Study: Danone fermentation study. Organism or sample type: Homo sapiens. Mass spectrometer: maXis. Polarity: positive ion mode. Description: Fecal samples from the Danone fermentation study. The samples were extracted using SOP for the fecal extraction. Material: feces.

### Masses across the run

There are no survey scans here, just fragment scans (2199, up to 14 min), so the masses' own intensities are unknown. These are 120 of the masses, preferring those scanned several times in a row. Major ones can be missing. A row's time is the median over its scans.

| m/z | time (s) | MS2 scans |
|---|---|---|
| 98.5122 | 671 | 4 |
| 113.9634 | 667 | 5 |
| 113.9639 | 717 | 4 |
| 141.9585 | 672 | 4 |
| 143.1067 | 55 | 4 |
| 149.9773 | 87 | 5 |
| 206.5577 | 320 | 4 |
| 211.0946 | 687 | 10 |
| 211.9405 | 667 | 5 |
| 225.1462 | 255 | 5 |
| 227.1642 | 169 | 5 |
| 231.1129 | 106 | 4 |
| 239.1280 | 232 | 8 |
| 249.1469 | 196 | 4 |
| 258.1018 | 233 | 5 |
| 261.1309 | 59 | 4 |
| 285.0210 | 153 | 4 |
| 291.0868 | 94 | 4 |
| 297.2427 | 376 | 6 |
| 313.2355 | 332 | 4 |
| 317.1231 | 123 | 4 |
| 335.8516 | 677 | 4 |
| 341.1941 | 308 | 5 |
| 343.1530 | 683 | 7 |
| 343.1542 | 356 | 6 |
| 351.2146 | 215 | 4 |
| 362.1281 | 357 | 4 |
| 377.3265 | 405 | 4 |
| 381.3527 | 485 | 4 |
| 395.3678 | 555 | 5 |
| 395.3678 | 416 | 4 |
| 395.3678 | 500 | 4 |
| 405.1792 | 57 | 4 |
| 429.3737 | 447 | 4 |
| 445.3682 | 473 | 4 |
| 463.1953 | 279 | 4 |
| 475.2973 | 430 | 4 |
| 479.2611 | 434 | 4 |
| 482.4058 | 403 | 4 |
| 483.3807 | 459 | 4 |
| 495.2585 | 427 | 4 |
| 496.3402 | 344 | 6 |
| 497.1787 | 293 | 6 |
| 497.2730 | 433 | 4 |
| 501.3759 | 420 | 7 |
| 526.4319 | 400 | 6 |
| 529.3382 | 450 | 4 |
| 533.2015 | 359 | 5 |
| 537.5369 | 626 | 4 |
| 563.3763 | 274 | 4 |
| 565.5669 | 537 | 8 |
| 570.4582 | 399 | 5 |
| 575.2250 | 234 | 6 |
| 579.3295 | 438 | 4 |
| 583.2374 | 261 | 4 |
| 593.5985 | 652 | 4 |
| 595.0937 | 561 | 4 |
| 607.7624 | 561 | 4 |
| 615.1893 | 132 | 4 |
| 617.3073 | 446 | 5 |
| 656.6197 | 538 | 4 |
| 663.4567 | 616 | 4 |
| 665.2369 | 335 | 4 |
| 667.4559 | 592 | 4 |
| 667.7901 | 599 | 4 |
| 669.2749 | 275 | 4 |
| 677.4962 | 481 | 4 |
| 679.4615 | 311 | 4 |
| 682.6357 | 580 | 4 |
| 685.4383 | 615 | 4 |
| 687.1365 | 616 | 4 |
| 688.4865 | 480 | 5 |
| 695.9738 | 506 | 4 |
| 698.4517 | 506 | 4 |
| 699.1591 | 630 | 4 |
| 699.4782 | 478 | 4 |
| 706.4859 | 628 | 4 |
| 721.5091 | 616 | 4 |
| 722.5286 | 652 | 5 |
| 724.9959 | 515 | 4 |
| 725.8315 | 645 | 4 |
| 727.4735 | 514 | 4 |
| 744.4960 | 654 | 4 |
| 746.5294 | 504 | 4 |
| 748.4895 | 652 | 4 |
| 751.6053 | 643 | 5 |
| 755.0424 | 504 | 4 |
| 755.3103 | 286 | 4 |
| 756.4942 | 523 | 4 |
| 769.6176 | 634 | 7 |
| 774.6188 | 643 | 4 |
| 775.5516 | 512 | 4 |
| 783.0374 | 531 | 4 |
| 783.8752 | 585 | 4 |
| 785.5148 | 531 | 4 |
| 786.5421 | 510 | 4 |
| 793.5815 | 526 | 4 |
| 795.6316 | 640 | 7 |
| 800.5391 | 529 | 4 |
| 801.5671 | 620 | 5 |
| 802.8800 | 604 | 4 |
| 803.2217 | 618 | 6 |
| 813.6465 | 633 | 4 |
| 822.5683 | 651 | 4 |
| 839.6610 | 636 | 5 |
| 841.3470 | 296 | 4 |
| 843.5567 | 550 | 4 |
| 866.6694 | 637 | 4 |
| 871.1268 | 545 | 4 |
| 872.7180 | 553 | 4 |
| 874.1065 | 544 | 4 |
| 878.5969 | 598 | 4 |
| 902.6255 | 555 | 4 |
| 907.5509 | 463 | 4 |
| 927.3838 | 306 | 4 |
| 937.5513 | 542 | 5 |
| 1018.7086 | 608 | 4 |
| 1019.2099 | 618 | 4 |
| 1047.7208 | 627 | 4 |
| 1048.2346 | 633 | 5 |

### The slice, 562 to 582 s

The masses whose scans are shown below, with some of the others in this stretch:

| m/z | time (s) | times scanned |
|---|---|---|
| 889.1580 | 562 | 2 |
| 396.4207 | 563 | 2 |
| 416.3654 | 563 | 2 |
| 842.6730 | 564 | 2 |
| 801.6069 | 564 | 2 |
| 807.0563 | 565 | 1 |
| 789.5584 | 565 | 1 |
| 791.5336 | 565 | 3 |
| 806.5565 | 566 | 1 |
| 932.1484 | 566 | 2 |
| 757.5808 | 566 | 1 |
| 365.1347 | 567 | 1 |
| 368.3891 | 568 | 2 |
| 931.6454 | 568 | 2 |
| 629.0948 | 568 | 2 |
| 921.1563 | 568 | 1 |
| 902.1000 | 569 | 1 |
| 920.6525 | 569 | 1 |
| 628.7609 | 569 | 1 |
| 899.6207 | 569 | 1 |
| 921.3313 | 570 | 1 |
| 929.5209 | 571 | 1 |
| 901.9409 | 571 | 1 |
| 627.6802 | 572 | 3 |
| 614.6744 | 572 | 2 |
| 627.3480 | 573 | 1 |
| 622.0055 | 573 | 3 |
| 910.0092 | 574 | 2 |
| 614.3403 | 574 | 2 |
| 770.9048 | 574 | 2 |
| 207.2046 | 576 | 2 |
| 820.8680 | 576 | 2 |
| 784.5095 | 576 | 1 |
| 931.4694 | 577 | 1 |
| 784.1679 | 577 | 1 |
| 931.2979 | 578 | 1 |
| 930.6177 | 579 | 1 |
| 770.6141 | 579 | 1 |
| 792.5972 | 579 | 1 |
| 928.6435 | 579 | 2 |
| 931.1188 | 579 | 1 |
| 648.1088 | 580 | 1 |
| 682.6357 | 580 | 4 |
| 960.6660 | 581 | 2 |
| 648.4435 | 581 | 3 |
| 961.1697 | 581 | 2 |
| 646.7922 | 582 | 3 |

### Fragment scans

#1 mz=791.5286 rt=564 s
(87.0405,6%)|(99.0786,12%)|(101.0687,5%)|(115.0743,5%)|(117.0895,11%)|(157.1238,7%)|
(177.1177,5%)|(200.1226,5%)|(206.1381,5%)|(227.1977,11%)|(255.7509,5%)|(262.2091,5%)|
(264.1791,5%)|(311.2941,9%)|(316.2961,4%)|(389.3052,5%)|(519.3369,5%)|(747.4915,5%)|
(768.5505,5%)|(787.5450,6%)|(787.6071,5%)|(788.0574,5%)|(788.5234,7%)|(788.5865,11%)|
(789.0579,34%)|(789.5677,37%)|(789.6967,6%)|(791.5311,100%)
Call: No formula scored well. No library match.

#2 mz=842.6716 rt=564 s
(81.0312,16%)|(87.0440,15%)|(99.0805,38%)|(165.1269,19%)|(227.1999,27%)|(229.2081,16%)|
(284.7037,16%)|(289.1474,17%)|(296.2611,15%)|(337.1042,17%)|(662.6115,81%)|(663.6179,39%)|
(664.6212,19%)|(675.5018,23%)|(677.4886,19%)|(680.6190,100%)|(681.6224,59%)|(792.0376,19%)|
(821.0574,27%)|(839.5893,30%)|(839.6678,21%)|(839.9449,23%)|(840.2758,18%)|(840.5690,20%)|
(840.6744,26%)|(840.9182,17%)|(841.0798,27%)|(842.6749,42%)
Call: Likely the lipid HexCer 42:2;O4 (C48H91NO10, [M+H]+).

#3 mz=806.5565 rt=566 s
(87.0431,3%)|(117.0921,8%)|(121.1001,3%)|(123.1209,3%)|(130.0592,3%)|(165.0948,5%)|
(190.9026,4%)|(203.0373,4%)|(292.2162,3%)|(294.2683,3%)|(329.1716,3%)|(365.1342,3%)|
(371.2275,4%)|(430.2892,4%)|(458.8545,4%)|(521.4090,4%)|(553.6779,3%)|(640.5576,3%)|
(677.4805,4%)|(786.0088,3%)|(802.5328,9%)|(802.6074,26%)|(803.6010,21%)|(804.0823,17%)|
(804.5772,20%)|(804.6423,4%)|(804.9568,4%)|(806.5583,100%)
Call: Low-mass fragments fit 121.1001 C9H13+, 87.0431 C4H7O2+. No formula scored well. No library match.

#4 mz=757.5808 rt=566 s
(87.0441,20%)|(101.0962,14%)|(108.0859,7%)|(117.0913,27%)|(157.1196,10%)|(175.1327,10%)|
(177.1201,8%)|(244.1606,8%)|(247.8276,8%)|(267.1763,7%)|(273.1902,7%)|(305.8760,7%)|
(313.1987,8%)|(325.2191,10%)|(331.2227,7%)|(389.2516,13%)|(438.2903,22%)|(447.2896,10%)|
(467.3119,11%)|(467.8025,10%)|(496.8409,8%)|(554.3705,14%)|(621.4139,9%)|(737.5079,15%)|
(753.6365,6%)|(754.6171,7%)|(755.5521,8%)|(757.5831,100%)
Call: Low-mass fragments fit 117.0913 C6H13O2+, 101.0962 C6H13O+, 87.0441 C4H7O2+. No formula scored well. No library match.

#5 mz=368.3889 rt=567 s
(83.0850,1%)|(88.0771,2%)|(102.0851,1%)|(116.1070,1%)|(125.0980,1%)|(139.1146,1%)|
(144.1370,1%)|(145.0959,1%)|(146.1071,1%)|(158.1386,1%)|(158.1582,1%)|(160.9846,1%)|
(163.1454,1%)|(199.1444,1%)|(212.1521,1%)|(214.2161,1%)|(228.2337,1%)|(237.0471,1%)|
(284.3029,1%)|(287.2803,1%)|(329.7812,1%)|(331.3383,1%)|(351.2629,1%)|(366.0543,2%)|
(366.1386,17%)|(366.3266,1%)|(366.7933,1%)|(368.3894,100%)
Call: Low-mass fragments fit 116.1070 C6H14NO+, 83.0850 C6H11+. No formula scored well. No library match.

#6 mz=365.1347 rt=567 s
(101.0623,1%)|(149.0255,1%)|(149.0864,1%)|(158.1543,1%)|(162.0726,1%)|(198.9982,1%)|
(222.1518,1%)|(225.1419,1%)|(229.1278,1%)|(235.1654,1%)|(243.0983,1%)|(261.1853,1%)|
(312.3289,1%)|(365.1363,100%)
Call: Ion formula probably C20H22NaO5+. A better scan would help confirm this.

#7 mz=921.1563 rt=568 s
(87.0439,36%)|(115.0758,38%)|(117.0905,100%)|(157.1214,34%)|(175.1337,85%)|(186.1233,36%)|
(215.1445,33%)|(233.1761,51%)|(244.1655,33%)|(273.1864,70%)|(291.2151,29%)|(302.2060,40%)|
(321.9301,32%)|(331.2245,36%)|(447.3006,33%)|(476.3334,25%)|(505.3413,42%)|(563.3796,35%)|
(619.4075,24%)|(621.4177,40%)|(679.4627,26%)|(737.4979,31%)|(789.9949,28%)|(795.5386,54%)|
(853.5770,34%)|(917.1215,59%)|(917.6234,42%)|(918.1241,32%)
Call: Low-mass fragments fit 115.0758 C6H11O2+, 87.0439 C4H7O2+. No formula scored well. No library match.

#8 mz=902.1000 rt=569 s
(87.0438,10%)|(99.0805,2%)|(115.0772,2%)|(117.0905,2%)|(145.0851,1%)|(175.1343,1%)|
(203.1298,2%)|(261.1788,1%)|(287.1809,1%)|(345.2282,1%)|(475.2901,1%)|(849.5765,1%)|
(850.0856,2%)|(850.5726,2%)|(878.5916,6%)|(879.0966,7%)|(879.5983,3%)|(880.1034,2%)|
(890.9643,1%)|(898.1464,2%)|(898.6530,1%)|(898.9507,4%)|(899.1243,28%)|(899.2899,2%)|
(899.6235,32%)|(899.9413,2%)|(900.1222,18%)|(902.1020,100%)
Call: Low-mass fragments fit 99.0805 C6H11O+, 87.0438 C4H7O2+. No formula scored well. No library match.

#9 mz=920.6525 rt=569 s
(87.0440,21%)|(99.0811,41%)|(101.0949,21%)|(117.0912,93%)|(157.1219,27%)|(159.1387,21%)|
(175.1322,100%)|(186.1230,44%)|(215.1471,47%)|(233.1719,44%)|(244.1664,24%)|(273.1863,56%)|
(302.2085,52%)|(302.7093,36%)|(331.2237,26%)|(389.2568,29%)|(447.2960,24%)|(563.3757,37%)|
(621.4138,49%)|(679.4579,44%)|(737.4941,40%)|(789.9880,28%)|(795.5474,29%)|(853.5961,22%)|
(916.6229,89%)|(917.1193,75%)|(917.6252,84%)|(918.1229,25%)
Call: Low-mass fragments fit 117.0912 C6H13O2+, 99.0811 C6H11O+, 87.0440 C4H7O2+. No formula scored well. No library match.

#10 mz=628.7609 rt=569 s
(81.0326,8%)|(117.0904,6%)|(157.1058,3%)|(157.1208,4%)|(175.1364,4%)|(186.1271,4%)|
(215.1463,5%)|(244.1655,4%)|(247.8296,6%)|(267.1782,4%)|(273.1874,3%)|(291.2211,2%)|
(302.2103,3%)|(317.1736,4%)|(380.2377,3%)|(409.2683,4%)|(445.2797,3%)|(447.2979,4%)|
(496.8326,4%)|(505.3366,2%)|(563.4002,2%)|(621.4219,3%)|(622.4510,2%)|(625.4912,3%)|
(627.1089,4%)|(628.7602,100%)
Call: Likely inorganic or metal-containing ion. A better scan would help confirm this.

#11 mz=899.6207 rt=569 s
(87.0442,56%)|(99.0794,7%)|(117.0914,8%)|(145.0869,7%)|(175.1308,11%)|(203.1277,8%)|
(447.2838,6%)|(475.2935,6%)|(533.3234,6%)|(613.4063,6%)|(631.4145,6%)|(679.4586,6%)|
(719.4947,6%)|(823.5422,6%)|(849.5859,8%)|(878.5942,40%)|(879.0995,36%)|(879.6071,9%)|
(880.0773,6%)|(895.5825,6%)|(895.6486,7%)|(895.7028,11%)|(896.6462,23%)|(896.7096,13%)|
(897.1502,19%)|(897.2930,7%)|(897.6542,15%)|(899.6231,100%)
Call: Low-mass fragments fit 117.0914 C6H13O2+, 87.0442 C4H7O2+. No formula scored well. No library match.

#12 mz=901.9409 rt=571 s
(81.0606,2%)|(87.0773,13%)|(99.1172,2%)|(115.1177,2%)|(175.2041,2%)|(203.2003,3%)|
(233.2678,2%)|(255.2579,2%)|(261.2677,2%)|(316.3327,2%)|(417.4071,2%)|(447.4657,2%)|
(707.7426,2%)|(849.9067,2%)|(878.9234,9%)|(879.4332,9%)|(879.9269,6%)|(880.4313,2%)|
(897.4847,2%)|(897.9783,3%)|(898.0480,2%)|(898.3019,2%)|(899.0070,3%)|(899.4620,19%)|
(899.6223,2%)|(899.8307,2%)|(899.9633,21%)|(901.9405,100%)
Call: Low-mass fragments fit 99.1172 C7H15+. No formula scored well. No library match.

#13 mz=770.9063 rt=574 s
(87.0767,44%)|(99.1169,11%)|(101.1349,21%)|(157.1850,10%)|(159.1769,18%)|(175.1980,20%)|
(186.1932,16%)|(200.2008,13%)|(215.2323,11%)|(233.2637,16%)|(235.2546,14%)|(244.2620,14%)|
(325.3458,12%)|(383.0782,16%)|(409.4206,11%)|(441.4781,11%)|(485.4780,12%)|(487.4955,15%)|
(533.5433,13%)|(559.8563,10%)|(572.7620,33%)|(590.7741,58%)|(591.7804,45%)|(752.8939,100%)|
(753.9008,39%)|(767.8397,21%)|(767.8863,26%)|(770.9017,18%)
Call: Neutral losses: H2O to 752.8939. Low-mass fragments fit 99.1169 C7H15+. No formula scored well. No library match.

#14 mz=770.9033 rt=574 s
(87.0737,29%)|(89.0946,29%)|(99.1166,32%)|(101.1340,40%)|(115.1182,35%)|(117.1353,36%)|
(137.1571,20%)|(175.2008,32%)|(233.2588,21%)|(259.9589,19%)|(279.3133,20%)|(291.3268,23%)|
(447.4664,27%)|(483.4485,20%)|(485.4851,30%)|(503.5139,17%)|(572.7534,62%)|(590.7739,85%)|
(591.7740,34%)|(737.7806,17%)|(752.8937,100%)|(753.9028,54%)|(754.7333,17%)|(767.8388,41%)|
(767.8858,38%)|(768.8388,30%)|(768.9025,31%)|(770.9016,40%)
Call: Neutral losses: H2O to 752.8937. Low-mass fragments fit 99.1166 C7H15+. No formula scored well. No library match.

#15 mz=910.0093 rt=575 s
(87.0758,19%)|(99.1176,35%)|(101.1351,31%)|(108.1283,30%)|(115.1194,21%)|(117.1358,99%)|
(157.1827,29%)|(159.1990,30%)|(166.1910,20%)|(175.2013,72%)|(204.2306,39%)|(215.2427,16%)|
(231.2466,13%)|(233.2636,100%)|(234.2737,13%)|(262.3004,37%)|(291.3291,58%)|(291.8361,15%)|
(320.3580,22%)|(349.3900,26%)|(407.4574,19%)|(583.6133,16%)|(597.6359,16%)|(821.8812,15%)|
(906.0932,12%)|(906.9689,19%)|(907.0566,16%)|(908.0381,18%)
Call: Low-mass fragments fit 99.1176 C7H15+. No formula scored well. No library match.

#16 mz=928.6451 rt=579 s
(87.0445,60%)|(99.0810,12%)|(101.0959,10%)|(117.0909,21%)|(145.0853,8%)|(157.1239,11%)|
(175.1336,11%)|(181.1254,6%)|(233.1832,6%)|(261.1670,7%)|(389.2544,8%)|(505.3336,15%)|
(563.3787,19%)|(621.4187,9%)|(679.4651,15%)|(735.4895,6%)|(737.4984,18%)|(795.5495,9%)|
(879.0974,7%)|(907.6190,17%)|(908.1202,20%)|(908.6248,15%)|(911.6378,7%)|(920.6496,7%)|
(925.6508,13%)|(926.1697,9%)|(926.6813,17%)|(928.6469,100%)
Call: Low-mass fragments fit 99.0810 C6H11O+, 87.0445 C4H7O2+. No formula scored well. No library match.

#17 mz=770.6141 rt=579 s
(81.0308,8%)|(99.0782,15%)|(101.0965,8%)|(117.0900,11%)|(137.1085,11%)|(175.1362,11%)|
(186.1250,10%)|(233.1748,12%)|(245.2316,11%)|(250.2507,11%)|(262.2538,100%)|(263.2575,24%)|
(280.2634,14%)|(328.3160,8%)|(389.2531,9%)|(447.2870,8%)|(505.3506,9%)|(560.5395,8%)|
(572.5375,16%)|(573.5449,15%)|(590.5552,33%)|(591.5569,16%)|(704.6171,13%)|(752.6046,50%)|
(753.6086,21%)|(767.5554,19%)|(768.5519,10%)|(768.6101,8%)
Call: Ion C44H84NO9+, likely [M+H]+ of C44H83NO9; structure open. Likely class: Sphingolipids.
Peak formulas, by exact mass:
- 752.6046 C44H82NO8+ (loss of H2O)
- 573.5449 C35H73O5+
- 572.5375 C38H70NO2+
- 560.5395 C37H70NO2+
- 389.2531 C20H37O7+
- 280.2634 C18H34NO+
- 262.2538 C18H32N+
- 233.1748 C12H25O4+
- 175.1362 C12H17N+•
- 117.0900 C6H13O2+
- 101.0965 C6H13O+

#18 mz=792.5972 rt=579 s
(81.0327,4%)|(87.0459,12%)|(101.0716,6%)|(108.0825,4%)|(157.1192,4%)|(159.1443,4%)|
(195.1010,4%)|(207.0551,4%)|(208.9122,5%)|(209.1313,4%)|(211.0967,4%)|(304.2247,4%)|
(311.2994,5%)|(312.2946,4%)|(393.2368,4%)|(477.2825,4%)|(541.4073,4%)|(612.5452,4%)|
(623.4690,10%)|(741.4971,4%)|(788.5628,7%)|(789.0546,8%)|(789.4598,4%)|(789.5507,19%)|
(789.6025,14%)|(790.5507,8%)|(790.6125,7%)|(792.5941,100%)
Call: Appears at about the same time as scan 17, and the two masses fit one molecule, C44H83NO9, as [M+H]+ there and [M+Na]+ here. The ion is then C44H83NNaO9+.

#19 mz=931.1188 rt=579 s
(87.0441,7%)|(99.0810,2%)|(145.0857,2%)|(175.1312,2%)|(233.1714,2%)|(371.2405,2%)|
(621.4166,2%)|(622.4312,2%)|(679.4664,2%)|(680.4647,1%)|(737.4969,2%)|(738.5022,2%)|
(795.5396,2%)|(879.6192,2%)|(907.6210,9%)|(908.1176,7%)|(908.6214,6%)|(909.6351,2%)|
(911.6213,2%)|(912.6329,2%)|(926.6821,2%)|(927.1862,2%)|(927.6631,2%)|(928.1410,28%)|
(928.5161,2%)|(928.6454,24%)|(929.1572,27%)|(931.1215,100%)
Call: Low-mass fragments fit 99.0810 C6H11O+, 87.0441 C4H7O2+. No formula scored well. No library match.

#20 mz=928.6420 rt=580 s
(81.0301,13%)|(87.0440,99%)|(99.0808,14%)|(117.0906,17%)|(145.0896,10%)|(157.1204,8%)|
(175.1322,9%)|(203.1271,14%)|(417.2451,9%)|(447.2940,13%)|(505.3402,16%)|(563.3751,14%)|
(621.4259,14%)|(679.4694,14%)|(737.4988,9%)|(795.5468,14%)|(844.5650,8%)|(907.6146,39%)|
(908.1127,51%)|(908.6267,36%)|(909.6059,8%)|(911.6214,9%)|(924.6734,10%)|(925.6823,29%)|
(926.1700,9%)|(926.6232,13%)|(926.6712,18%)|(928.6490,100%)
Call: Low-mass fragments fit 99.0808 C6H11O+, 87.0440 C4H7O2+. No formula scored well. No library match.

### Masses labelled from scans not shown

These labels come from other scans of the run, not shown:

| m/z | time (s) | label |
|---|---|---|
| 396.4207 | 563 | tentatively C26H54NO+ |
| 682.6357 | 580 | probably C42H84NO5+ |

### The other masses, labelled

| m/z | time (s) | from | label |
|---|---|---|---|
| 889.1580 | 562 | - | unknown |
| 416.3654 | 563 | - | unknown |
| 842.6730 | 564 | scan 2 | likely HexCer 42:2;O4, C48H91NO10 [M+H]+ |
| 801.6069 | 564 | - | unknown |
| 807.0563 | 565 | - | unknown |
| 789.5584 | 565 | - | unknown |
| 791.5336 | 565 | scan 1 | unknown |
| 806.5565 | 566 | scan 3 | unknown |
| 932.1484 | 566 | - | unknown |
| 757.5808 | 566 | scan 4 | unknown |
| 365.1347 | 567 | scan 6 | tentatively C20H22NaO5+ |
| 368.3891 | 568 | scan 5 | unknown |
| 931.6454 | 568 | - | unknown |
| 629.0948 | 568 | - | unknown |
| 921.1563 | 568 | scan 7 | unknown |
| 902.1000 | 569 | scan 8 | unknown |
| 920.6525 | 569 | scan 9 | unknown |
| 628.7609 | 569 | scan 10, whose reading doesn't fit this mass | unknown |
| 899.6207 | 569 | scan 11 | unknown |
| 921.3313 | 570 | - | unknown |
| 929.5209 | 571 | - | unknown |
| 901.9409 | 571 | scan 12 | unknown |
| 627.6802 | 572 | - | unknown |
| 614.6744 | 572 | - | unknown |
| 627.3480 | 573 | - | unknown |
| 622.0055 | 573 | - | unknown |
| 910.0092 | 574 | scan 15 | unknown |
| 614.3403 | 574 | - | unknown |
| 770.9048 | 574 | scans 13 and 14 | unknown |
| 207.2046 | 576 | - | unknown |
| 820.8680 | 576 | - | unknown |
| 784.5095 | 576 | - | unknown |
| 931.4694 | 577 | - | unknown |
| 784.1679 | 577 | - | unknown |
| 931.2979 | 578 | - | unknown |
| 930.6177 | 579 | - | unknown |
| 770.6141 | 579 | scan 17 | probably C44H83NO9 [M+H]+ |
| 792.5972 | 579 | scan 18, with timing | probably [M+Na]+ of the molecule that gives 770.6141 (C44H83NO9) |
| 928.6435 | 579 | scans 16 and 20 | unknown |
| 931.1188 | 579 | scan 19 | unknown |
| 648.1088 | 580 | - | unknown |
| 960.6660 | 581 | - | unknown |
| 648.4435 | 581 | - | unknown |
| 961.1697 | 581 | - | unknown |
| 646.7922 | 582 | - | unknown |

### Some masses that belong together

- At 579 s, 2 masses probably come from one molecule, C44H83NO9: 770.6141 [M+H]+ and 792.5972 [M+Na]+.